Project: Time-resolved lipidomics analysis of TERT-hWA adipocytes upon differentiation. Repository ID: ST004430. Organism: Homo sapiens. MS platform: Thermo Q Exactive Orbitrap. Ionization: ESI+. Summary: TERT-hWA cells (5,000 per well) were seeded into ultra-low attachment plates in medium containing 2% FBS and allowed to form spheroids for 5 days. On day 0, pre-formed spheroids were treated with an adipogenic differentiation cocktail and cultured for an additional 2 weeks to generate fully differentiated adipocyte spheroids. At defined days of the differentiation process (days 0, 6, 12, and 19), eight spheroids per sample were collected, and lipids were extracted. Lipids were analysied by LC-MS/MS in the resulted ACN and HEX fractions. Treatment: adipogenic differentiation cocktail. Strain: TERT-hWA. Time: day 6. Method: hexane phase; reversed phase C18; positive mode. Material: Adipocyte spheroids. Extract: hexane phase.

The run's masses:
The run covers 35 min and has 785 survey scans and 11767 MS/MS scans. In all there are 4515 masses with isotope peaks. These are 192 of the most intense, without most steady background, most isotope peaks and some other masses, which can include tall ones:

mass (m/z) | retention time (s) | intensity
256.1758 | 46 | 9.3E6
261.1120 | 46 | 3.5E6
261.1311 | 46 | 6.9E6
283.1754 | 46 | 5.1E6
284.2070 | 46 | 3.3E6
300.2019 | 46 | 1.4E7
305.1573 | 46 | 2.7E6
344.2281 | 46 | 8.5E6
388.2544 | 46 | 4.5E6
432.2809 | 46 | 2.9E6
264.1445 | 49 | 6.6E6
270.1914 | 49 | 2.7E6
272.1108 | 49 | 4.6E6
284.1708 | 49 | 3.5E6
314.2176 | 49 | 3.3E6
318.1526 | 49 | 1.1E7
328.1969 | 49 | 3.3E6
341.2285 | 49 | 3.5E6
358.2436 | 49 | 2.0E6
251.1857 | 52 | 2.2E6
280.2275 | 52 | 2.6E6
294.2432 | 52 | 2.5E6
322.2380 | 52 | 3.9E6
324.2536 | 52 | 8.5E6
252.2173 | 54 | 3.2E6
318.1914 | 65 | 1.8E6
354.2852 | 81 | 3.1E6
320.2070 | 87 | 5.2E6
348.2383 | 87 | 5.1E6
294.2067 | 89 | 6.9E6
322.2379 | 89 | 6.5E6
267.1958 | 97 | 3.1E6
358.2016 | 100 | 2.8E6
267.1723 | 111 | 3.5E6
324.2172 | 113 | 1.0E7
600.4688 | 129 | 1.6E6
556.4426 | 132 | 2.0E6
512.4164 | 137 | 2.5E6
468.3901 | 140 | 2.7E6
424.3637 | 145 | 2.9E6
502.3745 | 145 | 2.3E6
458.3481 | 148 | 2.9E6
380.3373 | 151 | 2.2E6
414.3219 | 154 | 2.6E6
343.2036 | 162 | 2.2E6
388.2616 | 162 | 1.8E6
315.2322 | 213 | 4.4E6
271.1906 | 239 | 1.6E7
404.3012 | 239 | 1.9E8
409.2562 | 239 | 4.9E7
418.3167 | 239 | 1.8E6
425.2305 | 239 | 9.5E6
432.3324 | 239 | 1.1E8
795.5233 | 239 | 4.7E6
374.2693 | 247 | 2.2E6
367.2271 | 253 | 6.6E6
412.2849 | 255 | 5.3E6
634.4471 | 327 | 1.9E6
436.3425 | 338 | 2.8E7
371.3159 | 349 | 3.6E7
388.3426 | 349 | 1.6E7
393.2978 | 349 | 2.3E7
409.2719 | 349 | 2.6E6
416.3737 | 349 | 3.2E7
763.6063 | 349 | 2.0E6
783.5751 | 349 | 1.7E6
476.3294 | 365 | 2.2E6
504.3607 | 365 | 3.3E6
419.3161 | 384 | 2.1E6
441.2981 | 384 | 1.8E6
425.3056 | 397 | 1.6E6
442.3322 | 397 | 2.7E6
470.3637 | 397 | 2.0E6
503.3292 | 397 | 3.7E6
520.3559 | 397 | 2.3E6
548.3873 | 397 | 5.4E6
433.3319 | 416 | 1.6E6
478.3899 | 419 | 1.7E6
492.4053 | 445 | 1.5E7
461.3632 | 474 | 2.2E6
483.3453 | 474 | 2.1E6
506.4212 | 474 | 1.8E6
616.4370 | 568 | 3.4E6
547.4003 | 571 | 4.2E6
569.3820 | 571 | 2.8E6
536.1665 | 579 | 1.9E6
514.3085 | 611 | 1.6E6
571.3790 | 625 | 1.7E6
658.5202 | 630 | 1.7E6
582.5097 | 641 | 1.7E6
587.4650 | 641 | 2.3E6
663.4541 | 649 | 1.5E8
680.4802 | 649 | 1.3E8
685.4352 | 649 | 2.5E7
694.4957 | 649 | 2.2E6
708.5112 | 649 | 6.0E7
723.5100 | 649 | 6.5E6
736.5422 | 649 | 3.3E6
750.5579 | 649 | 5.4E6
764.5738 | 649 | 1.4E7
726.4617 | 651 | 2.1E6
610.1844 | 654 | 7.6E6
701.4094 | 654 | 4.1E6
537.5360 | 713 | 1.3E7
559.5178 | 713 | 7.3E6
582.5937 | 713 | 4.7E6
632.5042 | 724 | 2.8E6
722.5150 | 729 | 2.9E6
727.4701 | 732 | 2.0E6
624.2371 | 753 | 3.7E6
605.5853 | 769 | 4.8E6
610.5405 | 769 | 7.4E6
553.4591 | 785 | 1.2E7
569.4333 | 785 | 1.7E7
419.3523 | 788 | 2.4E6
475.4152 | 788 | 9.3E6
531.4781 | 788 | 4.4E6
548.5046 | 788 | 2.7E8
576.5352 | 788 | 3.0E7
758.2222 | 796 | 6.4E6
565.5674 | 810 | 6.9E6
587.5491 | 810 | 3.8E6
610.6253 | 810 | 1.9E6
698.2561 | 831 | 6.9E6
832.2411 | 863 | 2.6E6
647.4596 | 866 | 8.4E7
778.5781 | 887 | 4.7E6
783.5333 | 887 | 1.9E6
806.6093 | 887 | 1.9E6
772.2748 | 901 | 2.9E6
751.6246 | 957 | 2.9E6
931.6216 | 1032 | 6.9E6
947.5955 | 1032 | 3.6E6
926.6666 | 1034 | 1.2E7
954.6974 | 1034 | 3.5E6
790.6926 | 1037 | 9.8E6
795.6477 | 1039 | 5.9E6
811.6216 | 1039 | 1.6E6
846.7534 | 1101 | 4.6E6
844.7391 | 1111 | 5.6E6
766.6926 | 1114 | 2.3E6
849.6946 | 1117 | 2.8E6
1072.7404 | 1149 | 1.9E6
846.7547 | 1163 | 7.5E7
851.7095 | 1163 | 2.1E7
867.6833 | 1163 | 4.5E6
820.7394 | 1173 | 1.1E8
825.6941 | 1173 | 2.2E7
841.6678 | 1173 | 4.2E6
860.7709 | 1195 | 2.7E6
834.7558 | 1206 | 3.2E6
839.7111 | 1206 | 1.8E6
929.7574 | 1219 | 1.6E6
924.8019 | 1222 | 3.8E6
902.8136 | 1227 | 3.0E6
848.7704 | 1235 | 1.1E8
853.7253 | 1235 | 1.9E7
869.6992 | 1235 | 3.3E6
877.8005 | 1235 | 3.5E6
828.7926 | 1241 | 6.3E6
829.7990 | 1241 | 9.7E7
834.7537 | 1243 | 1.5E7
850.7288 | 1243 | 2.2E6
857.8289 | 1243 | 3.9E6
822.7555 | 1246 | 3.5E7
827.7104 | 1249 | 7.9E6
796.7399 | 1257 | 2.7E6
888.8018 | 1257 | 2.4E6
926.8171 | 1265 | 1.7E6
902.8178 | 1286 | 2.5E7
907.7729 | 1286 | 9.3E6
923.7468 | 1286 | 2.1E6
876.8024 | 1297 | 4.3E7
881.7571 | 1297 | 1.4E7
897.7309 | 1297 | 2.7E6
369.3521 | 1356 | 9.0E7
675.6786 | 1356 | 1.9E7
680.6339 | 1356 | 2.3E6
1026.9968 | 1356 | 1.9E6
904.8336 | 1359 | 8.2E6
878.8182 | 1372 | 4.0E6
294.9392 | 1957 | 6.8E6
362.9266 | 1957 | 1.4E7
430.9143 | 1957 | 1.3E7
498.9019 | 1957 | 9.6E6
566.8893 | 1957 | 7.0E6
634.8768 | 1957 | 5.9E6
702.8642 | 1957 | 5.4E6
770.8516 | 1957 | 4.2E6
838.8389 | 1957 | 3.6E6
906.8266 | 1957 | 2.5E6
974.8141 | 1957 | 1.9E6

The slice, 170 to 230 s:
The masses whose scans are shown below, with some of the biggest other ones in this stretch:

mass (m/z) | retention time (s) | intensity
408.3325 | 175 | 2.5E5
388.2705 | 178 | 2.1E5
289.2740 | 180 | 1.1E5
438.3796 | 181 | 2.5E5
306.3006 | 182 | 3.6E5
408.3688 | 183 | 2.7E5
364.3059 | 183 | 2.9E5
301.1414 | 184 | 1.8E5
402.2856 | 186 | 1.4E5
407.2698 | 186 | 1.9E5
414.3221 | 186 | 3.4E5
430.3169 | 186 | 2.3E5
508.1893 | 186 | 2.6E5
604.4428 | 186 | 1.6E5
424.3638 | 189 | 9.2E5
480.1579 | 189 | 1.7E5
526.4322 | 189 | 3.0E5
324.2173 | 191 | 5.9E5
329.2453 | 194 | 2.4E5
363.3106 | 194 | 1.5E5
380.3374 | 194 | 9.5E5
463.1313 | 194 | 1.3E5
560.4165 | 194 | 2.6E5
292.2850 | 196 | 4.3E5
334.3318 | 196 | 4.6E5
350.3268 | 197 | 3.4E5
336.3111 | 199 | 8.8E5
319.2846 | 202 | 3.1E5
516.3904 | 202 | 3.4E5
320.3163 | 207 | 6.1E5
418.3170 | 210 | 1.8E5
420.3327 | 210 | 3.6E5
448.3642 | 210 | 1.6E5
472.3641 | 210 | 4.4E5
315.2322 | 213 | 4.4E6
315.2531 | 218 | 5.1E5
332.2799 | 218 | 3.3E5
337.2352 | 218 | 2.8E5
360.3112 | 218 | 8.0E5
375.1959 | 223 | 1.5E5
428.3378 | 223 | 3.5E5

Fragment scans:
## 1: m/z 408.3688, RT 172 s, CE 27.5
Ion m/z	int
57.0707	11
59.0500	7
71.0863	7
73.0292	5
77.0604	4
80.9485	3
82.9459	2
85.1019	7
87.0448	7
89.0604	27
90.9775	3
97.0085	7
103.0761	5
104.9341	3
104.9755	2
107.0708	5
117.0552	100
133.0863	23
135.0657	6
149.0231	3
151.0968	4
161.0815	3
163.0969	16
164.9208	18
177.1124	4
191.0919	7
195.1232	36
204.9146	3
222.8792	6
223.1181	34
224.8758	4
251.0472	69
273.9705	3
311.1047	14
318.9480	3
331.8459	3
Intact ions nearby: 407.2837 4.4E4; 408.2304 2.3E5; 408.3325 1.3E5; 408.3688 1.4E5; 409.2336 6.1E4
Best ion formula, uncertain: C22H50NO5+. This spectrum alone may not be enough to confirm it. The spectrum may be mixed.
Assigned peaks:
- 57.0707: C4H9+
- 59.0500: C3H7O+
- 71.0863: C5H11+
- 73.0292: C3H5O2+
- 77.0604: C3H9O2+
- 85.1019: C6H13+
- 87.0448: C4H7O2+
- 103.0761: C5H11O2+
- 107.0708: C4H11O3+
- 117.0552: C5H9O3+
- 135.0657: C5H11O4+
- 151.0968: C6H15O4+
- 163.0969: C7H15O4+
- 195.1232: C8H19O5+
Chance of each structure for C22H46O5 [M+NH4]+:
- 2-[2-[2-(2-tetradecoxyethoxy)ethoxy]ethoxy]ethanol, CCCCCCCCCCCCCCOCCOCCOCCOCCO (0.19)
- other (0.81)

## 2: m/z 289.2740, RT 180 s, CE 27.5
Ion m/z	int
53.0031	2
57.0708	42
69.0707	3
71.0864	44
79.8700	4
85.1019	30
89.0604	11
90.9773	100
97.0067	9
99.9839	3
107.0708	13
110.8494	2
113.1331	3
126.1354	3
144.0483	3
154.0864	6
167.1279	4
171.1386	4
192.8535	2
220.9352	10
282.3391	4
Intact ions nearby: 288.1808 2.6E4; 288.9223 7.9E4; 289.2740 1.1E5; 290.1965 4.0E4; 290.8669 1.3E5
C17H37O3+; most likely C17H36O3 as [M+H]+. No structure assigned. Class: Organooxygen compounds. The spectrum may be mixed.
Assigned peaks:
- 57.0708: C4H9+
- 71.0864: C5H11+
- 85.1019: C6H13+
- 107.0708: C4H11O3+

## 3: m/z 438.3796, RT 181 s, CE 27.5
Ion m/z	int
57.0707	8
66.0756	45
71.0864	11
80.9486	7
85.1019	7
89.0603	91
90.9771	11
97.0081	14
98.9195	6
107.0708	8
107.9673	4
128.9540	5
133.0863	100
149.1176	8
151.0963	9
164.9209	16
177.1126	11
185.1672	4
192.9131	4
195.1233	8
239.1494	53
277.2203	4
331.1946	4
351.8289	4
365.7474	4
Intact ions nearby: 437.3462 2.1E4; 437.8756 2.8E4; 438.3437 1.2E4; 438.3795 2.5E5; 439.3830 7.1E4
C23H52NO6+; most likely C23H48O6 as [M+NH4]+. No structure assigned. Class: Organooxygen compounds.
Assigned peaks:
- 57.0707: C4H9+
- 71.0864: C5H11+
- 85.1019: C6H13+
- 107.0708: C4H11O3+
- 149.1176: C7H17O3+
- 151.0963: C6H15O4+
- 195.1233: C8H19O5+
- 239.1494: C10H23O6+
Chance of each structure for C23H48O6 [M+NH4]+:
- 2-[2-[2-[2-(2-tridecoxyethoxy)ethoxy]ethoxy]ethoxy]ethanol, CCCCCCCCCCCCCOCCOCCOCCOCCOCCO (0.15)
- CCCCCCCCCCCC(C)OCCOCCOCCOCCOCCO (in silico) (0.08)
- other (0.77)

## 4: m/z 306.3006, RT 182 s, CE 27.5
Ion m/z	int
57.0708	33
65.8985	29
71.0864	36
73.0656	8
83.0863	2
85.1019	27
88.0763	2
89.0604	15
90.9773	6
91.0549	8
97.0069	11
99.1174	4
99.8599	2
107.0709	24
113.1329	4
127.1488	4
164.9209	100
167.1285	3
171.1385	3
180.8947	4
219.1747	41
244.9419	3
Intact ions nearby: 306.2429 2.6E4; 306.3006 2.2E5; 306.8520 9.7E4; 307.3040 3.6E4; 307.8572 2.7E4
C17H40NO3+; most likely C17H36O3 as [M+NH4]+. No structure assigned. Much of the strong signal is not assigned to this ion.

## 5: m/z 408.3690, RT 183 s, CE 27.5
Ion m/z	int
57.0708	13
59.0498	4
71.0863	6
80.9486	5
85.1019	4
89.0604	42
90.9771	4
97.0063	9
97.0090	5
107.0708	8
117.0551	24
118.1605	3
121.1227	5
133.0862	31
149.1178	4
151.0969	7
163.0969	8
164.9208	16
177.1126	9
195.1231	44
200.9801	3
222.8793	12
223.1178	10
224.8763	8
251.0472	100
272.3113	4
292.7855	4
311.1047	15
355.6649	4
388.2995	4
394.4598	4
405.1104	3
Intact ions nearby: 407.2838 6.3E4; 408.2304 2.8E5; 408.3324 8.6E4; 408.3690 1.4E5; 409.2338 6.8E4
Best ion formula, uncertain: C22H50NO5+. The spectrum may be mixed.
Assigned peaks:
- 57.0708: C4H9+
- 71.0863: C5H11+
- 85.1019: C6H13+
- 107.0708: C4H11O3+
- 117.0551: C5H9O3+
- 149.1178: C7H17O3+
- 151.0969: C6H15O4+
- 163.0969: C7H15O4+
- 195.1231: C8H19O5+
Chance of each structure for C22H46O5 [M+NH4]+:
- 2-[2-[2-(2-tetradecoxyethoxy)ethoxy]ethoxy]ethanol, CCCCCCCCCCCCCCOCCOCCOCCOCCO (0.39)
- CCCCCCCCCCCCC(C)OCCOCCOCCOCCO (in silico) (0.03)
- other (0.58)

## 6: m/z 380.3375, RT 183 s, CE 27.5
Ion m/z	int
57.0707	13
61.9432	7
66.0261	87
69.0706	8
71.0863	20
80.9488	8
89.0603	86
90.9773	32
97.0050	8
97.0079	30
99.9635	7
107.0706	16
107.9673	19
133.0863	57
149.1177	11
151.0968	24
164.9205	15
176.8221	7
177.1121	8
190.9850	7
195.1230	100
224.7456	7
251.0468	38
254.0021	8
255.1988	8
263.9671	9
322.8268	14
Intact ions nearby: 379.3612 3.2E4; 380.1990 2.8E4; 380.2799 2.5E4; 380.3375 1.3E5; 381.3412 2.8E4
[M+NH4]+ of C20H42O5; a weak lead is 3,6,9,12-Tetraoxatetracosan-1-ol, CCCCCCCCCCCCOCCOCCOCCOCCO or something close to it. Class: Organooxygen compounds.
Assigned peaks:
- 57.0707: C4H9+
- 69.0706: C5H9+
- 71.0863: C5H11+
- 107.0706: C4H11O3+
- 149.1177: C7H17O3+
- 151.0968: C6H15O4+
- 195.1230: C8H19O5+

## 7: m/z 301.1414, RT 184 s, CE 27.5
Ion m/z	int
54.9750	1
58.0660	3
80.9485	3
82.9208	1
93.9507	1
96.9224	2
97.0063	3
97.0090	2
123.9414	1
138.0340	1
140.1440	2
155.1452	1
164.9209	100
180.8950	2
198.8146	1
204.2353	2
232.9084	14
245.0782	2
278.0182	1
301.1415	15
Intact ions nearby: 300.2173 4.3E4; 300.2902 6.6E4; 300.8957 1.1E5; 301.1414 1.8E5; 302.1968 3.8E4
The ion is C16H22NaO4+. This ion alone may not settle the call. Much of the strong signal is not assigned to this ion. The spectrum may be mixed.

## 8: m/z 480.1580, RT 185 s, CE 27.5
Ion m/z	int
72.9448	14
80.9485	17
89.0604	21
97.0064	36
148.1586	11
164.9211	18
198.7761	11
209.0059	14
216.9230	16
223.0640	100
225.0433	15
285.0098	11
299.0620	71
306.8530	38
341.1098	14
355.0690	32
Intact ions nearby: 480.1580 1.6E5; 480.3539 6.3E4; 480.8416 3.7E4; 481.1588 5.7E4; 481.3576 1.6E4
Reads as siloxane background ion.

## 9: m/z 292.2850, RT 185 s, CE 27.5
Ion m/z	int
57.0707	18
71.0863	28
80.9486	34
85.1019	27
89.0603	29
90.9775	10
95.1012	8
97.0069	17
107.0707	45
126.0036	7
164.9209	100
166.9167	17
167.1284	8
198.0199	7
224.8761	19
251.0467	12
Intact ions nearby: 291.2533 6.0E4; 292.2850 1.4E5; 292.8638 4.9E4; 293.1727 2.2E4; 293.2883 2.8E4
The ion is C16H38NO3+. A better scan would help confirm this.

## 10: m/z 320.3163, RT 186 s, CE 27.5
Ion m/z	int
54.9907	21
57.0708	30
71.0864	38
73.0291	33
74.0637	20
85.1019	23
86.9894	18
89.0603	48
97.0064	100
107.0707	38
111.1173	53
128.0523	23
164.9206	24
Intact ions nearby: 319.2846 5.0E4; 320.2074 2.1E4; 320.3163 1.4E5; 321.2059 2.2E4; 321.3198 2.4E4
The ion is C18H42NO3+.
Assigned peaks:
- 57.0708: C4H9+
- 71.0864: C5H11+
- 73.0291: C3H5O2+
- 85.1019: C6H13+
- 107.0707: C4H11O3+
- 111.1173: C8H15+

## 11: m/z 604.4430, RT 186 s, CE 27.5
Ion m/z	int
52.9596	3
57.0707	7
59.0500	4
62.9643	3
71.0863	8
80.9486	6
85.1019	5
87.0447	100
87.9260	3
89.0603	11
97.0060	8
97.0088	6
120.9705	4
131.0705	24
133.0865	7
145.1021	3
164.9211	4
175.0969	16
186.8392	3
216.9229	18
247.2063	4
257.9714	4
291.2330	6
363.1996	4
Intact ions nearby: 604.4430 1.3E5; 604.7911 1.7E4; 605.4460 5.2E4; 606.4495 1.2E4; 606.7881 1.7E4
C32H62NO9+; most likely C32H58O9 as [M+NH4]+. No structure assigned.
Assigned peaks:
- 57.0707: C4H9+
- 59.0500: C3H7O+
- 71.0863: C5H11+
- 85.1019: C6H13+
- 87.0447: C4H7O2+
- 131.0705: C6H11O3+
- 175.0969: C8H15O4+
- 247.2063: C17H27O+
- 291.2330: C19H31O2+

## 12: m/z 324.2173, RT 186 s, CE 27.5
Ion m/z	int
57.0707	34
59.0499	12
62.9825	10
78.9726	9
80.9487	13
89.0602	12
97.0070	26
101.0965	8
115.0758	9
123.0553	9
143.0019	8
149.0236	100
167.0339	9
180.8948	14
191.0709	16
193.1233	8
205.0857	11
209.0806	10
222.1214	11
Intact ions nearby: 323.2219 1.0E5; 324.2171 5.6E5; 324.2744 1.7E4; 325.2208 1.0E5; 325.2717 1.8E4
C18H30NO4+; most likely C18H26O4 as [M+NH4]+. No structure assigned. Class: Benzene and substituted derivatives.
Assigned peaks:
- 57.0707: C4H9+
- 59.0499: C3H7O+
- 101.0965: C6H13O+
- 115.0758: C6H11O2+
- 149.0236: C8H5O3+
- 167.0339: C8H7O4+
- 193.1233: C12H17O2+
- 209.0806: C11H13O4+

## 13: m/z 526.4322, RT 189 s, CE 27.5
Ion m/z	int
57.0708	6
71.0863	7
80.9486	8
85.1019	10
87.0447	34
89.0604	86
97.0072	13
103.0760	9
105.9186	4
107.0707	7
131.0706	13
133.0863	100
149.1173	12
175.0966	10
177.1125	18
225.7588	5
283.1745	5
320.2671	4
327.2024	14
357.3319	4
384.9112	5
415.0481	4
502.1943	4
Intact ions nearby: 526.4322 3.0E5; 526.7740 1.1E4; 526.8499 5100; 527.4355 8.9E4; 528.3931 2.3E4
C27H60NO8+; most likely C27H56O8 as [M+NH4]+. No structure assigned. Class: Organooxygen compounds.
Assigned peaks:
- 57.0708: C4H9+
- 71.0863: C5H11+
- 85.1019: C6H13+
- 87.0447: C4H7O2+
- 103.0760: C5H11O2+
- 107.0707: C4H11O3+
- 131.0706: C6H11O3+
- 149.1173: C7H17O3+
- 175.0966: C8H15O4+
- 327.2024: C14H31O8+
Chance of each structure for C27H56O8 [M+NH4]+:
- CCCCCCCCCCCCCOCCOCCOCCOCCOCCOCCOCCO (0.19)
- CCCCCCCCCCCC(C)OCCOCCOCCOCCOCCOCCOCCO (in silico) (0.10)
- other (0.71)

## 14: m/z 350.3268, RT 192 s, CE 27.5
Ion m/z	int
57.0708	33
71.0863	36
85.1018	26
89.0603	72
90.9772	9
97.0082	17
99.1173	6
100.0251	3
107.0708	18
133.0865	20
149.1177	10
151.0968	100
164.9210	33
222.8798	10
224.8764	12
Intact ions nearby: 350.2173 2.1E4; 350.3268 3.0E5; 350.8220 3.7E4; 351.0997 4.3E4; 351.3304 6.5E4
C19H44NO4+; most likely C19H40O4 as [M+NH4]+. No structure assigned. Class: Organooxygen compounds.
Assigned peaks:
- 57.0708: C4H9+
- 71.0863: C5H11+
- 85.1018: C6H13+
- 99.1173: C7H15+
- 107.0708: C4H11O3+
- 149.1177: C7H17O3+
- 151.0968: C6H15O4+
Chance of each structure for C19H40O4 [M+NH4]+:
- 2-[2-(2-tridecoxyethoxy)ethoxy]ethanol, CCCCCCCCCCCCCOCCOCCOCCO (0.49)
- 2-[2-(2-tridecan-2-yloxyethoxy)ethoxy]ethanol, CCCCCCCCCCCC(C)OCCOCCOCCO (0.05)
- other (0.46)

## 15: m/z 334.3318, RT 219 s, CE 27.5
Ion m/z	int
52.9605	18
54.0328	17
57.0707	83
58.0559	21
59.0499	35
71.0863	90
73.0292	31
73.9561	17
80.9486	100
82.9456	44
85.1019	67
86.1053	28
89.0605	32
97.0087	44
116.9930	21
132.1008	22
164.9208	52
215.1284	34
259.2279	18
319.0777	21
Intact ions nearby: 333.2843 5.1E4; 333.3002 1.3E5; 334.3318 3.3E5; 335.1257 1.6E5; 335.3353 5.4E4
Best ion formula, uncertain: C19H44NO3+. A better scan would help confirm this. Much of the strong signal is not assigned to this ion.

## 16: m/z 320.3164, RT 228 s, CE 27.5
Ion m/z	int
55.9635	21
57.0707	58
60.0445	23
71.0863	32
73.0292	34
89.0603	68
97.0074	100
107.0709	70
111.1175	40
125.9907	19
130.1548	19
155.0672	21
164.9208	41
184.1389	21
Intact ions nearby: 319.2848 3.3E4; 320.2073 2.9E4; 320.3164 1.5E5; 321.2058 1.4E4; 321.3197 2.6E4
The ion is C18H42NO3+.
Assigned peaks:
- 57.0707: C4H9+
- 71.0863: C5H11+
- 73.0292: C3H5O2+
- 107.0709: C4H11O3+
- 111.1175: C8H15+

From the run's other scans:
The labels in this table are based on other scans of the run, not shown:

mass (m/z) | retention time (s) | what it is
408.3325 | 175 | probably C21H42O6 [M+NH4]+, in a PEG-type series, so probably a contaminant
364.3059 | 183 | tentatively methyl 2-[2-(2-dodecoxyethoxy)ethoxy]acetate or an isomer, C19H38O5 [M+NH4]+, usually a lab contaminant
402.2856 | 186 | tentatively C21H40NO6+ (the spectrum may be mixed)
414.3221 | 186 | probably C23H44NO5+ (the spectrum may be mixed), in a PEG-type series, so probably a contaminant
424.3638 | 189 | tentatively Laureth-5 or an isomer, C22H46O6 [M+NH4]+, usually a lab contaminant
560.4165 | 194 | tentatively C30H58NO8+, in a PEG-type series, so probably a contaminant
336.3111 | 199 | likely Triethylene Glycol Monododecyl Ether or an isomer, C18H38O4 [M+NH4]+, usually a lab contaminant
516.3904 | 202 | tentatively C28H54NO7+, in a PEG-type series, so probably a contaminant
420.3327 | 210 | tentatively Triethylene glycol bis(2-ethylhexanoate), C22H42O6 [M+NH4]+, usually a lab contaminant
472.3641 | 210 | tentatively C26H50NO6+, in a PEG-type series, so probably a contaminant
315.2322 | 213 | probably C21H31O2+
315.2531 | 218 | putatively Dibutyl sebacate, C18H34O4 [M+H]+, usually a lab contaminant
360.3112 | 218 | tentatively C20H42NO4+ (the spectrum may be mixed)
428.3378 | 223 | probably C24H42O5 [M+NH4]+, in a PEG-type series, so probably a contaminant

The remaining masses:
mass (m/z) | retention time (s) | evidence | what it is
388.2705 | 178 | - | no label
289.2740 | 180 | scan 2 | probably C17H36O3 [M+H]+ (the spectrum may be mixed)
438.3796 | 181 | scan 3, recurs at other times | probably C23H48O6 [M+NH4]+ (perhaps background, or a peak's tail)
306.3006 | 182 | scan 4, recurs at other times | probably C17H36O3 [M+NH4]+ (the spectrum may be mixed) (perhaps background, or a peak's tail)
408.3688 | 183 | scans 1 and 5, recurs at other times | tentatively C22H50NO5+ (the spectrum may be mixed) (perhaps background, or a peak's tail)
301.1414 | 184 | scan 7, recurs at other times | probably C16H22NaO4+ (the spectrum may be mixed) (perhaps background, or a peak's tail)
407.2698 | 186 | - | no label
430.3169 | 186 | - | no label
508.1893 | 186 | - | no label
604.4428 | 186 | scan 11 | probably C32H58O9 [M+NH4]+, in a PEG-type series, so probably a contaminant
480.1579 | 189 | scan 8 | probably a siloxane background ion
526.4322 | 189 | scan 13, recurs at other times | probably C27H56O8 [M+NH4]+ (perhaps background, or a peak's tail)
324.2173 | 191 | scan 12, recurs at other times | probably C18H26O4 [M+NH4]+ (perhaps background, or a peak's tail)
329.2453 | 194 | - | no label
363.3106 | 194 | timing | probably [M+H]+ of the molecule that gives 380.3374 (tentatively 3,6,9,12-Tetraoxatetracosan-1-ol or an isomer), usually a lab contaminant
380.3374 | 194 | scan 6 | tentatively 3,6,9,12-Tetraoxatetracosan-1-ol or an isomer, C20H42O5 [M+NH4]+, usually a lab contaminant
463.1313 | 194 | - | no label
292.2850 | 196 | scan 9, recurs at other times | probably C16H38NO3+ (perhaps background, or a peak's tail)
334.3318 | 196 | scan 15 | tentatively C19H44NO3+ (the spectrum may be mixed)
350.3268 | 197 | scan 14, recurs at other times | probably C19H40O4 [M+NH4]+ (perhaps background, or a peak's tail)
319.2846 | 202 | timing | probably [M+H]+ of the molecule that gives 336.3111 (likely Triethylene Glycol Monododecyl Ether or an isomer), usually a lab contaminant
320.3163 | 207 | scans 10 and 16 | C18H42NO3+
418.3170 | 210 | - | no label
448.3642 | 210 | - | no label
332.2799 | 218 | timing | probably [M+NH4]+ of the molecule that gives 315.2531 (putatively Dibutyl sebacate), usually a lab contaminant
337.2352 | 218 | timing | probably [M+Na]+ of the molecule that gives 315.2531 (putatively Dibutyl sebacate), usually a lab contaminant
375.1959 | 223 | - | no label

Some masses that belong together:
- At 194 s, 2 masses probably come from one molecule, tentatively 3,6,9,12-Tetraoxatetracosan-1-ol or an isomer (C20H42O5), usually a lab contaminant: 380.3374 [M+NH4]+ and 363.3106 [M+H]+.
- At 199 s, 2 masses probably come from one molecule, likely Triethylene Glycol Monododecyl Ether or an isomer (C18H38O4), usually a lab contaminant: 336.3111 [M+NH4]+ and 319.2846 [M+H]+.
- At 218 s, 3 masses probably come from one molecule, putatively Dibutyl sebacate (C18H34O4), usually a lab contaminant: 315.2531 [M+H]+, 337.2352 [M+Na]+ and 332.2799 [M+NH4]+.